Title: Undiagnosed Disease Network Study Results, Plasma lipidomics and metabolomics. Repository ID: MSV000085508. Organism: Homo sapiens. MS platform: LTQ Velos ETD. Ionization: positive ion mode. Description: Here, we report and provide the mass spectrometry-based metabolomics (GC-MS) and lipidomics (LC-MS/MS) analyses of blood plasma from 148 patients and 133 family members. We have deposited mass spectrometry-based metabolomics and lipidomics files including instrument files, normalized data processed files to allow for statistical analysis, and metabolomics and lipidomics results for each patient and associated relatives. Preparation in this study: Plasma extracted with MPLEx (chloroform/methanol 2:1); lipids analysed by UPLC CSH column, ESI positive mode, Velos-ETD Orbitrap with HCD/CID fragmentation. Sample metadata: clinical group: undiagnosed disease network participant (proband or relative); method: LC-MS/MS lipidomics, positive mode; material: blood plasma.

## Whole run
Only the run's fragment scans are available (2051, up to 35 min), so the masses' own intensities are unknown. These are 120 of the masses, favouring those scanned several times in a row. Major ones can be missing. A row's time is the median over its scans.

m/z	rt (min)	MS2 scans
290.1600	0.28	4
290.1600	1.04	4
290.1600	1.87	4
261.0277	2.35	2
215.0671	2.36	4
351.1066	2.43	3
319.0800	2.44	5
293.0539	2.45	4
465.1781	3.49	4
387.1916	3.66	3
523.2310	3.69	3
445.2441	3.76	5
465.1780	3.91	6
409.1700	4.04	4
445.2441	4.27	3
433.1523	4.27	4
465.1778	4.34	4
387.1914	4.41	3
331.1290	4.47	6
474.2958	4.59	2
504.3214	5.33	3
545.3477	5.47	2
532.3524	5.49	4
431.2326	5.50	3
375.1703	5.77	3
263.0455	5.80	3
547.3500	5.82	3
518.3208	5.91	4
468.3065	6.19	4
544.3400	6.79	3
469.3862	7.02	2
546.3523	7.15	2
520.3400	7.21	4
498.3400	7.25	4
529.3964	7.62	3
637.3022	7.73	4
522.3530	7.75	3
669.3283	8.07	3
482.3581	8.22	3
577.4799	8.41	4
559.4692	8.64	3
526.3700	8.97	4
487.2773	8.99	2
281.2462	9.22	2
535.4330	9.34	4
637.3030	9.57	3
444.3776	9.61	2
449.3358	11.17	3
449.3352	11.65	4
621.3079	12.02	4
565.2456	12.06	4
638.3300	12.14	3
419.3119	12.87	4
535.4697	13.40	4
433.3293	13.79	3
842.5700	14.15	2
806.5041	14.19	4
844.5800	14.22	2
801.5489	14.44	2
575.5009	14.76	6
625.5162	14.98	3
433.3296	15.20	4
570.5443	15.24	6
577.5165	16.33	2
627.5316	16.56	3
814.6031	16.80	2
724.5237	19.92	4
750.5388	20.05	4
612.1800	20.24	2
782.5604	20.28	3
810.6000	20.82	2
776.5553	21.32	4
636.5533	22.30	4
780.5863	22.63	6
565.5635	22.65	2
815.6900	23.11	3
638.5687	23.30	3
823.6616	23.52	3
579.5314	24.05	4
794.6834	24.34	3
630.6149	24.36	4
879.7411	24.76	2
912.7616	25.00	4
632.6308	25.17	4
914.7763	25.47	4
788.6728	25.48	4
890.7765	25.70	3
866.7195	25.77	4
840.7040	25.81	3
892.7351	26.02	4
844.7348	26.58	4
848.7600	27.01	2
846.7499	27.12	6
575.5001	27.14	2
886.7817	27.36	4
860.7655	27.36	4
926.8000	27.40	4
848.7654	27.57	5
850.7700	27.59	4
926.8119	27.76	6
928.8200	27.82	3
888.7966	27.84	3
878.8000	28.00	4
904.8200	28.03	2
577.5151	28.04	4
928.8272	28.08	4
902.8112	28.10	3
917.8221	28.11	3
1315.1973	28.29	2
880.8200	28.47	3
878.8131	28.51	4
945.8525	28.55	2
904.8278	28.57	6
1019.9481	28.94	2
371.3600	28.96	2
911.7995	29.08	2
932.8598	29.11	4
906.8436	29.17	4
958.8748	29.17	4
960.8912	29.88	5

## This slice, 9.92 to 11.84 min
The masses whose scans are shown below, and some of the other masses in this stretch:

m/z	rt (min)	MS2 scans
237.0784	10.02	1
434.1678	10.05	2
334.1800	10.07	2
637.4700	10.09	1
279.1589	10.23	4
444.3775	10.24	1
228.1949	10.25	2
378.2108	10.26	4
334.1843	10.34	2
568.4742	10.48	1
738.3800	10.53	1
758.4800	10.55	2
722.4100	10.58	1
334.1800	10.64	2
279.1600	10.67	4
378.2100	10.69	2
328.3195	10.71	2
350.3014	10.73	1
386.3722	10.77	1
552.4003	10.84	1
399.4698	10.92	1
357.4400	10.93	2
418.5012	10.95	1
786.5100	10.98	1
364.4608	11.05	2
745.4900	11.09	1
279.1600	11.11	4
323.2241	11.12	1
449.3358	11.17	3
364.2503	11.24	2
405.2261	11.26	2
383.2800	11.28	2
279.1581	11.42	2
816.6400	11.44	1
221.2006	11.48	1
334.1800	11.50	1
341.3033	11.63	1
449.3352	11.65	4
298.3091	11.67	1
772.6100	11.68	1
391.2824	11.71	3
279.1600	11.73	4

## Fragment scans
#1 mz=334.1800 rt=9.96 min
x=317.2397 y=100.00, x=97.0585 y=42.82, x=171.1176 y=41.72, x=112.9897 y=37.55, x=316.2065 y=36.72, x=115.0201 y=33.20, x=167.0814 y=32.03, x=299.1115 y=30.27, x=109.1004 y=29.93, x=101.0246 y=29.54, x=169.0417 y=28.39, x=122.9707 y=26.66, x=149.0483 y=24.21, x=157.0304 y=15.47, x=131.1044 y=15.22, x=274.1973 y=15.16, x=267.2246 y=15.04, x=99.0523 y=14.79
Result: By mass alone: 109.1004 C8H13+.

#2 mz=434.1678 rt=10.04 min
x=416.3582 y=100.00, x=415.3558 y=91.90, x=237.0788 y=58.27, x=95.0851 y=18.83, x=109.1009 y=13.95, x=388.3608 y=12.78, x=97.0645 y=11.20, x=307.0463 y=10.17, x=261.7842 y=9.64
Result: By mass alone: 109.1009 C8H13+, 97.0645 C6H9O+, 95.0851 C7H11+.

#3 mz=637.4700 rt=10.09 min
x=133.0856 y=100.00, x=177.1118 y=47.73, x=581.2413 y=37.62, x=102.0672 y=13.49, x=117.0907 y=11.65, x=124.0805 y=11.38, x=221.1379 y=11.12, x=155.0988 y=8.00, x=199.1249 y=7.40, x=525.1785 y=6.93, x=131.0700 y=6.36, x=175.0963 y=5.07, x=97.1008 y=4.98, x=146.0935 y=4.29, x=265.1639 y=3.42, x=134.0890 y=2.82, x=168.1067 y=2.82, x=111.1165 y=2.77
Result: By mass alone: 133.0856 C6H13O3+, 131.0700 C6H11O3+, 117.0907 C6H13O2+. Often a marker: 133.0856 (polyethylene glycol unit); isomers are possible.

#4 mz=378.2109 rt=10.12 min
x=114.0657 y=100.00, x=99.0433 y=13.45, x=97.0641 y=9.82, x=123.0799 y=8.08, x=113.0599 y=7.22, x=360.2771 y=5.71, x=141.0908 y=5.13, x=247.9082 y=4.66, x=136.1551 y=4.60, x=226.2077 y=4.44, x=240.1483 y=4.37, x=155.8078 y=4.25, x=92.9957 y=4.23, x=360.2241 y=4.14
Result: Best ion formula, uncertain: C17H32NO8+. This scan alone may not settle the call.

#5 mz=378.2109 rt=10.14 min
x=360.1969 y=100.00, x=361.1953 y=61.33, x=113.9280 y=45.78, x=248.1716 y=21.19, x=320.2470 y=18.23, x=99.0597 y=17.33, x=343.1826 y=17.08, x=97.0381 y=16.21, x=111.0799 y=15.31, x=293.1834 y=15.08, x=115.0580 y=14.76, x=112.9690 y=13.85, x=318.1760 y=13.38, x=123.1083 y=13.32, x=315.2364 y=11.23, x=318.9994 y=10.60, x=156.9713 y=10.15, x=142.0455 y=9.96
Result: Best ion formula, uncertain: C17H32NO8+. This scan alone may not settle the call. Much of the strong signal is not assigned to this ion.

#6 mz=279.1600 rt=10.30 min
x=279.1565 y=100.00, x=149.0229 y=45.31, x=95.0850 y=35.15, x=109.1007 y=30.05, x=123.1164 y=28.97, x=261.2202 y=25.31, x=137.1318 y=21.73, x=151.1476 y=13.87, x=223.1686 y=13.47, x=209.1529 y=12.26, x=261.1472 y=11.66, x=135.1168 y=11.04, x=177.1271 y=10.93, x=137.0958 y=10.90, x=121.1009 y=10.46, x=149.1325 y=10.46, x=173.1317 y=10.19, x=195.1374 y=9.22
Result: By mass alone: 173.1317 C13H17+, 151.1476 C11H19+, 149.1325 C11H17+, 137.1318 C10H17+, 137.0958 C9H13O+, 135.1168 C10H15+, 123.1164 C9H15+, 121.1009 C9H13+, 109.1007 C8H13+, 95.0850 C7H11+.

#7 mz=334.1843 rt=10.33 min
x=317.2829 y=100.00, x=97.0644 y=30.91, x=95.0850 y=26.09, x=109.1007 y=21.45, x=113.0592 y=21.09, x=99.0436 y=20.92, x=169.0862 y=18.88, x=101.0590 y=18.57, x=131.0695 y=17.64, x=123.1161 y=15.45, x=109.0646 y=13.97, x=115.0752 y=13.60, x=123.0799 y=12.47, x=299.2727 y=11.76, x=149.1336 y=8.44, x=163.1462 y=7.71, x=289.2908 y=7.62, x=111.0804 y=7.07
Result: Best ion formula, uncertain: C15H28NO7+. This spectrum alone may not be enough to confirm it. (p = 0.82).
Peaks: 169.0862 C9H13O3+; 131.0695 C6H11O3+; 123.1161 C9H15+; 123.0799 C8H11O+; 115.0752 C6H11O2+; 113.0592 C6H9O2+; 111.0804 C7H11O+; 109.1007 C8H13+; 109.0646 C7H9O+; 101.0590 C5H9O2+; 99.0436 C5H7O2+; 97.0644 C6H9O+; 95.0850 C7H11+

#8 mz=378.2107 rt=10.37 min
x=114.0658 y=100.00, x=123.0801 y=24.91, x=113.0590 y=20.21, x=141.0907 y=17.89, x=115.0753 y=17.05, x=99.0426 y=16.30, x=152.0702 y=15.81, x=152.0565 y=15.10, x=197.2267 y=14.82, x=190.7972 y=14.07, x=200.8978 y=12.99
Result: By mass alone: 152.0702 C8H10NO2+, 141.0907 C8H13O2+, 123.0801 C8H11O+, 115.0753 C6H11O2+, 114.0658 C4H8N3O+, 113.0590 C6H9O2+.

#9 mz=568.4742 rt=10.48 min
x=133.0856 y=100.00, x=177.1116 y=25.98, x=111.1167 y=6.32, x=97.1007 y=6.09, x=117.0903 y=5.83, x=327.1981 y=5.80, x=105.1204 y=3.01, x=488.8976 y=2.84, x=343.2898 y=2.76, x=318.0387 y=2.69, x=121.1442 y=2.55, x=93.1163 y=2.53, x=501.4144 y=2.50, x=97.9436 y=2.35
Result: Tentatively CCCCCCCCCCCCCCCCOCCOCCOCCOCCOCCOCCOCCO or a related isomer (C30H62O8, [M+NH4]+). (p = 0.62).
Peaks: 117.0903 C6H13O2+; 111.1167 C8H15+; 97.1007 C7H13+

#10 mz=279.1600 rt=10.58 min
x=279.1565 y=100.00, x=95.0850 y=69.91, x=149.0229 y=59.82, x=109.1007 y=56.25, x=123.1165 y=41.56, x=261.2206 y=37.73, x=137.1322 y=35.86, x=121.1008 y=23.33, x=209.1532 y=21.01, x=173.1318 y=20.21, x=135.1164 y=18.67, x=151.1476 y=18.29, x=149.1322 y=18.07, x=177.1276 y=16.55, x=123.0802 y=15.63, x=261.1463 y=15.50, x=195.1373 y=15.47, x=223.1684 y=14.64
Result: By mass alone: 173.1318 C13H17+, 151.1476 C11H19+, 149.1322 C11H17+, 137.1322 C10H17+, 135.1164 C10H15+, 123.1165 C9H15+, 123.0802 C8H11O+, 121.1008 C9H13+, 109.1007 C8H13+, 95.0850 C7H11+.

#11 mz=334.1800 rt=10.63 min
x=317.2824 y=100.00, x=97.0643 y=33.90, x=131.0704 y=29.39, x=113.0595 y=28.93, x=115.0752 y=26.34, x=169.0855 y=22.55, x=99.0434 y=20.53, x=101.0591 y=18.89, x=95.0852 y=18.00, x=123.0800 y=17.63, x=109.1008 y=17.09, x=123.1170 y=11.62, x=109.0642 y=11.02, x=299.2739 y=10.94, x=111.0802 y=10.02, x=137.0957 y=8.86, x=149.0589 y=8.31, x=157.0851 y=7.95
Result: By mass alone: 157.0851 C8H13O3+, 137.0957 C9H13O+, 131.0704 C6H11O3+, 123.1170 C9H15+, 123.0800 C8H11O+, 115.0752 C6H11O2+, 113.0595 C6H9O2+, 111.0802 C7H11O+, 109.1008 C8H13+, 109.0642 C7H9O+, 101.0591 C5H9O2+, 99.0434 C5H7O2+, 97.0643 C6H9O+, 95.0852 C7H11+.

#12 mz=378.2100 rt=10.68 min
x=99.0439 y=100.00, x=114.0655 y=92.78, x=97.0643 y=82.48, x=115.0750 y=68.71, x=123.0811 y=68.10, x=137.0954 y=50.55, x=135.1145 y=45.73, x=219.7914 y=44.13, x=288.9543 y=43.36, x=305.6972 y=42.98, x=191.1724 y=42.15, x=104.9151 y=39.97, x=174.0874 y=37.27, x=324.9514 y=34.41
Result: Best ion formula, uncertain: C17H32NO8+. This spectrum alone may not be enough to confirm it.

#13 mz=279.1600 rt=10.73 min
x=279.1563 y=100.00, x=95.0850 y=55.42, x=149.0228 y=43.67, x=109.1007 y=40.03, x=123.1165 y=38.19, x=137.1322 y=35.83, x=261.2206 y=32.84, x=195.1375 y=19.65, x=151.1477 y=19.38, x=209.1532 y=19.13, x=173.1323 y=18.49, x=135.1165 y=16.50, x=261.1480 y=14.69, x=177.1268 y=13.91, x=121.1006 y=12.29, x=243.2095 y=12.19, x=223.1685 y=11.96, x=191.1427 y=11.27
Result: By mass alone: 173.1323 C13H17+, 151.1477 C11H19+, 137.1322 C10H17+, 135.1165 C10H15+, 123.1165 C9H15+, 121.1006 C9H13+, 109.1007 C8H13+, 95.0850 C7H11+.

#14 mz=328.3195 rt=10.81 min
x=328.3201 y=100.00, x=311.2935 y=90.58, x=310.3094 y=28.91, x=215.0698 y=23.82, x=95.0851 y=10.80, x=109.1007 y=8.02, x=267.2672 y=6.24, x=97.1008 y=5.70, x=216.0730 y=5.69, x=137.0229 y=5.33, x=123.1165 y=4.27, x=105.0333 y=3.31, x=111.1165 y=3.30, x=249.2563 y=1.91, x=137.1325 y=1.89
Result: [M+H]+ of C20H41NO2; probably NAE 18:0, CCCCCCCCCCCCCCCCCC(=O)NCCO or a near isomer. (p = 0.72). Class: Organonitrogen compounds.
Peaks: 328.3201 precursor; 311.2935 C20H39O2+ (loss of NH3); 310.3094 C20H40NO+ (loss of H2O); 267.2672 C18H35O+ (loss of C2H7NO); 123.1165 C9H15+; 109.1007 C8H13+; 97.1008 C7H13+; 95.0851 C7H11+

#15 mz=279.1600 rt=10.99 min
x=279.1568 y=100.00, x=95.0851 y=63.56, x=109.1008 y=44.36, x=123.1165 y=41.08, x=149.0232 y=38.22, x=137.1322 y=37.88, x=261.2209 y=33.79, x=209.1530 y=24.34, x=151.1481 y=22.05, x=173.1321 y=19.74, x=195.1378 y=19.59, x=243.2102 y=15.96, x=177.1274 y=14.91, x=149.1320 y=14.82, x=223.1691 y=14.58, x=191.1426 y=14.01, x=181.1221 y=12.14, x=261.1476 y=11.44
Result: By mass alone: 173.1321 C13H17+, 151.1481 C11H19+, 149.1320 C11H17+, 137.1322 C10H17+, 123.1165 C9H15+, 109.1008 C8H13+, 95.0851 C7H11+.

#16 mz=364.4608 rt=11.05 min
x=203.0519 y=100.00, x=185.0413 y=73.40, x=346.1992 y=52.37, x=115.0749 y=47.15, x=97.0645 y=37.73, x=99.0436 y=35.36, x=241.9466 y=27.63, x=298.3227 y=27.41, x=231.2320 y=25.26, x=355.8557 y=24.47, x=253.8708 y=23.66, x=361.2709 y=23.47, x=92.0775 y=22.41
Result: By mass alone: 115.0749 C6H11O2+, 99.0436 C5H7O2+, 97.0645 C6H9O+.

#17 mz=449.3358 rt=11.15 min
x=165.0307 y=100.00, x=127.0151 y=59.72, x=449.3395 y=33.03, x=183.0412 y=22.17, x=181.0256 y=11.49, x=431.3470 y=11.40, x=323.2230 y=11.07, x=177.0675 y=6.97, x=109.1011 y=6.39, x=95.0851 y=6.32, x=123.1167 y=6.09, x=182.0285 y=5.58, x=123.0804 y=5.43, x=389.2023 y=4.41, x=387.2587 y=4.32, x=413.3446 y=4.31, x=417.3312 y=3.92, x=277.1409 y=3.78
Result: Best ion formula, uncertain: C26H45N2O4+. This scan alone may not settle the call.

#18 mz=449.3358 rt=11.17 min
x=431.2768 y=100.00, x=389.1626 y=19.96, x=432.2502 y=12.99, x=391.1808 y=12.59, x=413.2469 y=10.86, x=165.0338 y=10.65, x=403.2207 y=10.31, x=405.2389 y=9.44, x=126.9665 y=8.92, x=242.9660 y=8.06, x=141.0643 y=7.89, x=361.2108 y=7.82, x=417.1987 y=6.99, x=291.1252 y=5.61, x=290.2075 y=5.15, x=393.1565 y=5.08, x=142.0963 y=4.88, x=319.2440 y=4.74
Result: Best ion formula, uncertain: C26H45N2O4+. This scan alone may not settle the call. Much of the strong signal is not assigned to this ion.

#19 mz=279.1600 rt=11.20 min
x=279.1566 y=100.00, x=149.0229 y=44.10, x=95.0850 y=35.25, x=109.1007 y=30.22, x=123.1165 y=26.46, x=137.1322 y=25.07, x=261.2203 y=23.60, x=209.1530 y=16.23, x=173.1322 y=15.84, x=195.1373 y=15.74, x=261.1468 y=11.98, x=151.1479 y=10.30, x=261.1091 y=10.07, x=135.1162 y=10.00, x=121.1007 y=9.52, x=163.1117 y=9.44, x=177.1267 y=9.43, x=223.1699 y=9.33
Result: By mass alone: 173.1322 C13H17+, 163.1117 C11H15O+, 151.1479 C11H19+, 137.1322 C10H17+, 135.1162 C10H15+, 123.1165 C9H15+, 121.1007 C9H13+, 109.1007 C8H13+, 95.0850 C7H11+.

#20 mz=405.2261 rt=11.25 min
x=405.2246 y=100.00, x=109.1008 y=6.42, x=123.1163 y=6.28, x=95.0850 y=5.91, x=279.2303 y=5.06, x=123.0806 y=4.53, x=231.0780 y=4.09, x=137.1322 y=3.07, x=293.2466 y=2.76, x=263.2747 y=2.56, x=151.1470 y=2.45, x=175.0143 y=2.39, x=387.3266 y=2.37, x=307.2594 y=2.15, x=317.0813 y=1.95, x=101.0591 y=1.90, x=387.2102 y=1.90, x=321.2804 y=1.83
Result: Ranked ion formulas (unconfirmed): C23H33O6+ 0.13. By mass alone: 137.1322 C10H17+, 123.1163 C9H15+, 123.0806 C8H11O+, 109.1008 C8H13+, 101.0591 C5H9O2+, 95.0850 C7H11+.

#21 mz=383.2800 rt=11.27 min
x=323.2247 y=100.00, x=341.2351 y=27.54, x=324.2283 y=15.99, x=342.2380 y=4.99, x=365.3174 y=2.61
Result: Ranked ion formulas (unconfirmed): C22H40ClN2O+ 0.11. Losses from the precursor: C3H6 to 341.2351.

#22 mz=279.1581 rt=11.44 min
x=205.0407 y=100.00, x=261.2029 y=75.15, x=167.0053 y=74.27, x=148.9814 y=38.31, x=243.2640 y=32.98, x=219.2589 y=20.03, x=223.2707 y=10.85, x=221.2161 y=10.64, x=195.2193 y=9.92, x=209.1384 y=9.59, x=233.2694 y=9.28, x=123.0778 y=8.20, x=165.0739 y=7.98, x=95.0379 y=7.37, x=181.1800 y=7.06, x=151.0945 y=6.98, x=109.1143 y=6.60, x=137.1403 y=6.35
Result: Ion formula C16H23O4+; adduct and structure open. This scan alone may not settle the call. Much of the strong signal is not assigned to this ion.

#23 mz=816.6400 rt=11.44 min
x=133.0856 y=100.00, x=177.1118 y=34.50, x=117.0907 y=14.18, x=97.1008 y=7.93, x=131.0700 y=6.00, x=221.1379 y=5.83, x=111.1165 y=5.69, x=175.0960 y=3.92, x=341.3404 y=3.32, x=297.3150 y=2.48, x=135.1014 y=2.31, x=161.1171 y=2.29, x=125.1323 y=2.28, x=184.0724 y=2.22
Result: Ion C42H90NO13+, likely [M+NH4]+ of C42H86O13; structure open. (p = 0.93).
Candidates for C42H86O13 [M+NH4]+, with the chance of each: CCCCCCCCCCCCCCCCCCOCCOCCOCCOCCOCCOCCOCCOCCOCCOCCOCCOCCO: 49%; something else: 51%
Peaks: 221.1379 C10H21O5+; 177.1118 C8H17O4+; 133.0856 C6H13O3+; 131.0700 C6H11O3+; 117.0907 C6H13O2+; 111.1165 C8H15+; 97.1008 C7H13+

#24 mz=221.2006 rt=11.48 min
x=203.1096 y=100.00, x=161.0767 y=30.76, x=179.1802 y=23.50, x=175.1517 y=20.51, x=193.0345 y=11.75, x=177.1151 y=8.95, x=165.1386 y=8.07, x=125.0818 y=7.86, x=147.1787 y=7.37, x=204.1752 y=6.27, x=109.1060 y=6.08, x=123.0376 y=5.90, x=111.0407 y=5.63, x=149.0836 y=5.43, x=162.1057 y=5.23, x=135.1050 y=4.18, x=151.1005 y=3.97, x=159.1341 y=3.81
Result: By mass alone: 165.1386 C10H17N2+.

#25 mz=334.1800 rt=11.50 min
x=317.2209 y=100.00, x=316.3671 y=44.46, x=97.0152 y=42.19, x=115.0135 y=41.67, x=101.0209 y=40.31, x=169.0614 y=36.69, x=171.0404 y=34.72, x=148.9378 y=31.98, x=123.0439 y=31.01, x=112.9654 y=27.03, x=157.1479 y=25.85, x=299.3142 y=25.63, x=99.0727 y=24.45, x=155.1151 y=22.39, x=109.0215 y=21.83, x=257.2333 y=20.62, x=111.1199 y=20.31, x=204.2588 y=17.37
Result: By mass alone: 123.0439 C7H7O2+.

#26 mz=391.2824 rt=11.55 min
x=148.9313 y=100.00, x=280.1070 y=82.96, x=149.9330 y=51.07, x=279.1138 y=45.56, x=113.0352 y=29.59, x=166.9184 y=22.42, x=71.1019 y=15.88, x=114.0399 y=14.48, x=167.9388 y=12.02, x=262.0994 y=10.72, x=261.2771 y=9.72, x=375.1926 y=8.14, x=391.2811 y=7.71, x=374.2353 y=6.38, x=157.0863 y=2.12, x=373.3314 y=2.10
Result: Best ion formula, uncertain: C24H39O4+. This scan alone may not settle the call. Much of the strong signal is not assigned to this ion.

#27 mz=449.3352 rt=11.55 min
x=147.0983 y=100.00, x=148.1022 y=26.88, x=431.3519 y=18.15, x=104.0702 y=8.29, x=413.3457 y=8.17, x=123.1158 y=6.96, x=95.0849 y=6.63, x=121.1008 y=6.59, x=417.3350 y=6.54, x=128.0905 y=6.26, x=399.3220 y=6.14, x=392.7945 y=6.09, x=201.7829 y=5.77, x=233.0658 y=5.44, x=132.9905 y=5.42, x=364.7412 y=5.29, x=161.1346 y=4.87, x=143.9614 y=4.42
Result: Best ion formula, uncertain: C26H45N2O4+. This scan alone may not settle the call. Much of the strong signal is not assigned to this ion.

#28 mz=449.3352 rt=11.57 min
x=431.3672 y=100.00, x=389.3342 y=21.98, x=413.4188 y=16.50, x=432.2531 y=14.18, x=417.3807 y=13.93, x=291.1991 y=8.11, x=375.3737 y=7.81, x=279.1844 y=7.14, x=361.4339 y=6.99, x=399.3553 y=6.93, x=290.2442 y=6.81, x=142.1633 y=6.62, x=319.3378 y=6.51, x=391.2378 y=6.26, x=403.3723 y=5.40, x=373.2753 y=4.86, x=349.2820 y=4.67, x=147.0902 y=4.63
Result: Best ion formula, uncertain: C26H45N2O4+. This scan alone may not settle the call. Much of the strong signal is not assigned to this ion.

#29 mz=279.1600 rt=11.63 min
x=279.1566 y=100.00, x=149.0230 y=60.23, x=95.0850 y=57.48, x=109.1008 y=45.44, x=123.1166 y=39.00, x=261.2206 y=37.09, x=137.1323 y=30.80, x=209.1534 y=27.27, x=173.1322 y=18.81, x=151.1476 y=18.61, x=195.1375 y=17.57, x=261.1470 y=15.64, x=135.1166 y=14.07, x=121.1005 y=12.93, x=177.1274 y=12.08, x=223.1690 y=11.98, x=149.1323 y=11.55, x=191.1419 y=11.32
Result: By mass alone: 173.1322 C13H17+, 151.1476 C11H19+, 149.1323 C11H17+, 137.1323 C10H17+, 135.1166 C10H15+, 123.1166 C9H15+, 121.1005 C9H13+, 109.1008 C8H13+, 95.0850 C7H11+.

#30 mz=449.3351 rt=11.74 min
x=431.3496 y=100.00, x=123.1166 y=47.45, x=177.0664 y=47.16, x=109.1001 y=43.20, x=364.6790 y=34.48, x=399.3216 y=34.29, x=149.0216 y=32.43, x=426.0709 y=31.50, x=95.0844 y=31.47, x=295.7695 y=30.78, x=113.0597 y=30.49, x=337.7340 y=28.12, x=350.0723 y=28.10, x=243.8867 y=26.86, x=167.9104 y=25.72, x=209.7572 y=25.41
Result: Best ion formula, uncertain: C26H45N2O4+.

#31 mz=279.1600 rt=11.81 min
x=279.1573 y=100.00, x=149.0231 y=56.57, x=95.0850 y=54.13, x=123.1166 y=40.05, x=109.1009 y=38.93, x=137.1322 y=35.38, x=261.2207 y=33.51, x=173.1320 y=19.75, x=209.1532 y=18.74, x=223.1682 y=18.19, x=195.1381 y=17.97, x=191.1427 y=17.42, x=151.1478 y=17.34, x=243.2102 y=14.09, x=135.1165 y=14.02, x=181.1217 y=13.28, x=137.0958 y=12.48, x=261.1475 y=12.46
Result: By mass alone: 173.1320 C13H17+, 151.1478 C11H19+, 137.1322 C10H17+, 137.0958 C9H13O+, 135.1165 C10H15+, 123.1166 C9H15+, 109.1009 C8H13+, 95.0850 C7H11+.

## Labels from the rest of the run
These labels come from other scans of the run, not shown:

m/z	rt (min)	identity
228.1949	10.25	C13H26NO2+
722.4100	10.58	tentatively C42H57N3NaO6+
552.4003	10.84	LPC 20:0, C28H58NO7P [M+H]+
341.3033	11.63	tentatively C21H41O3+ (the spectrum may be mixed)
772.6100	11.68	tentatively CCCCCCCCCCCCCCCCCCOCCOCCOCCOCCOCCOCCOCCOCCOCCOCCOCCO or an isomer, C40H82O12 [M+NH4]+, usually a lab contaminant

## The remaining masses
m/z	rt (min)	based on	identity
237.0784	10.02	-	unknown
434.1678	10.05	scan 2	unknown
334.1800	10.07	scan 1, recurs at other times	unknown (perhaps background, or a peak's tail)
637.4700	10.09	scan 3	unknown
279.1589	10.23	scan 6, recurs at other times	unknown (perhaps background, or a peak's tail)
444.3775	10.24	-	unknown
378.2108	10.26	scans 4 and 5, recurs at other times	tentatively C17H32NO8+ (perhaps background, or a peak's tail)
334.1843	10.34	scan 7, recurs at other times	tentatively C15H28NO7+ (perhaps background, or a peak's tail)
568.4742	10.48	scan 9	tentatively CCCCCCCCCCCCCCCCOCCOCCOCCOCCOCCOCCOCCO or an isomer, C30H62O8 [M+NH4]+, usually a lab contaminant
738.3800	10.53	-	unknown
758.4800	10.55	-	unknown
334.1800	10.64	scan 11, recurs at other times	unknown (perhaps background, or a peak's tail)
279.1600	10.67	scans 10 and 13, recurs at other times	unknown (perhaps background, or a peak's tail)
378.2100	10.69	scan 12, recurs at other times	tentatively C17H32NO8+ (perhaps background, or a peak's tail)
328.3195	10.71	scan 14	likely NAE 18:0 or an isomer, C20H41NO2 [M+H]+
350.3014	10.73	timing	probably [M+Na]+ of the molecule that gives 328.3195 (likely NAE 18:0 or an isomer)
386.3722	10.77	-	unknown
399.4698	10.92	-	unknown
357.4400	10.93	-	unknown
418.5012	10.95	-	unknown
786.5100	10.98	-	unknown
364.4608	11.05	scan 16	unknown
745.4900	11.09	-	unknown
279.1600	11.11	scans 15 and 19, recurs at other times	unknown (perhaps background, or a peak's tail)
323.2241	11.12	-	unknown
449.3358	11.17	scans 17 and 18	tentatively C26H45N2O4+
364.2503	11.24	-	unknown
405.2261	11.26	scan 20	unknown
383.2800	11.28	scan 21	unknown
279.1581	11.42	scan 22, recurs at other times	probably C16H23O4+ (the spectrum may be mixed) (perhaps background, or a peak's tail)
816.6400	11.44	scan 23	probably C42H86O13 [M+NH4]+
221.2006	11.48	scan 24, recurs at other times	unknown (perhaps background, or a peak's tail)
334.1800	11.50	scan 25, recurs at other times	unknown (perhaps background, or a peak's tail)
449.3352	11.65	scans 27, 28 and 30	tentatively C26H45N2O4+ (the spectrum may be mixed)
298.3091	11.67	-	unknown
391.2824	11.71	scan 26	tentatively C24H39O4+ (the spectrum may be mixed)
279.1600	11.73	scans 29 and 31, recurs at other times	unknown (perhaps background, or a peak's tail)

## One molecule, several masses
- At 10.71 min, 2 masses probably come from one molecule, likely NAE 18:0 or an isomer (C20H41NO2): 328.3195 [M+H]+ and 350.3014 [M+Na]+.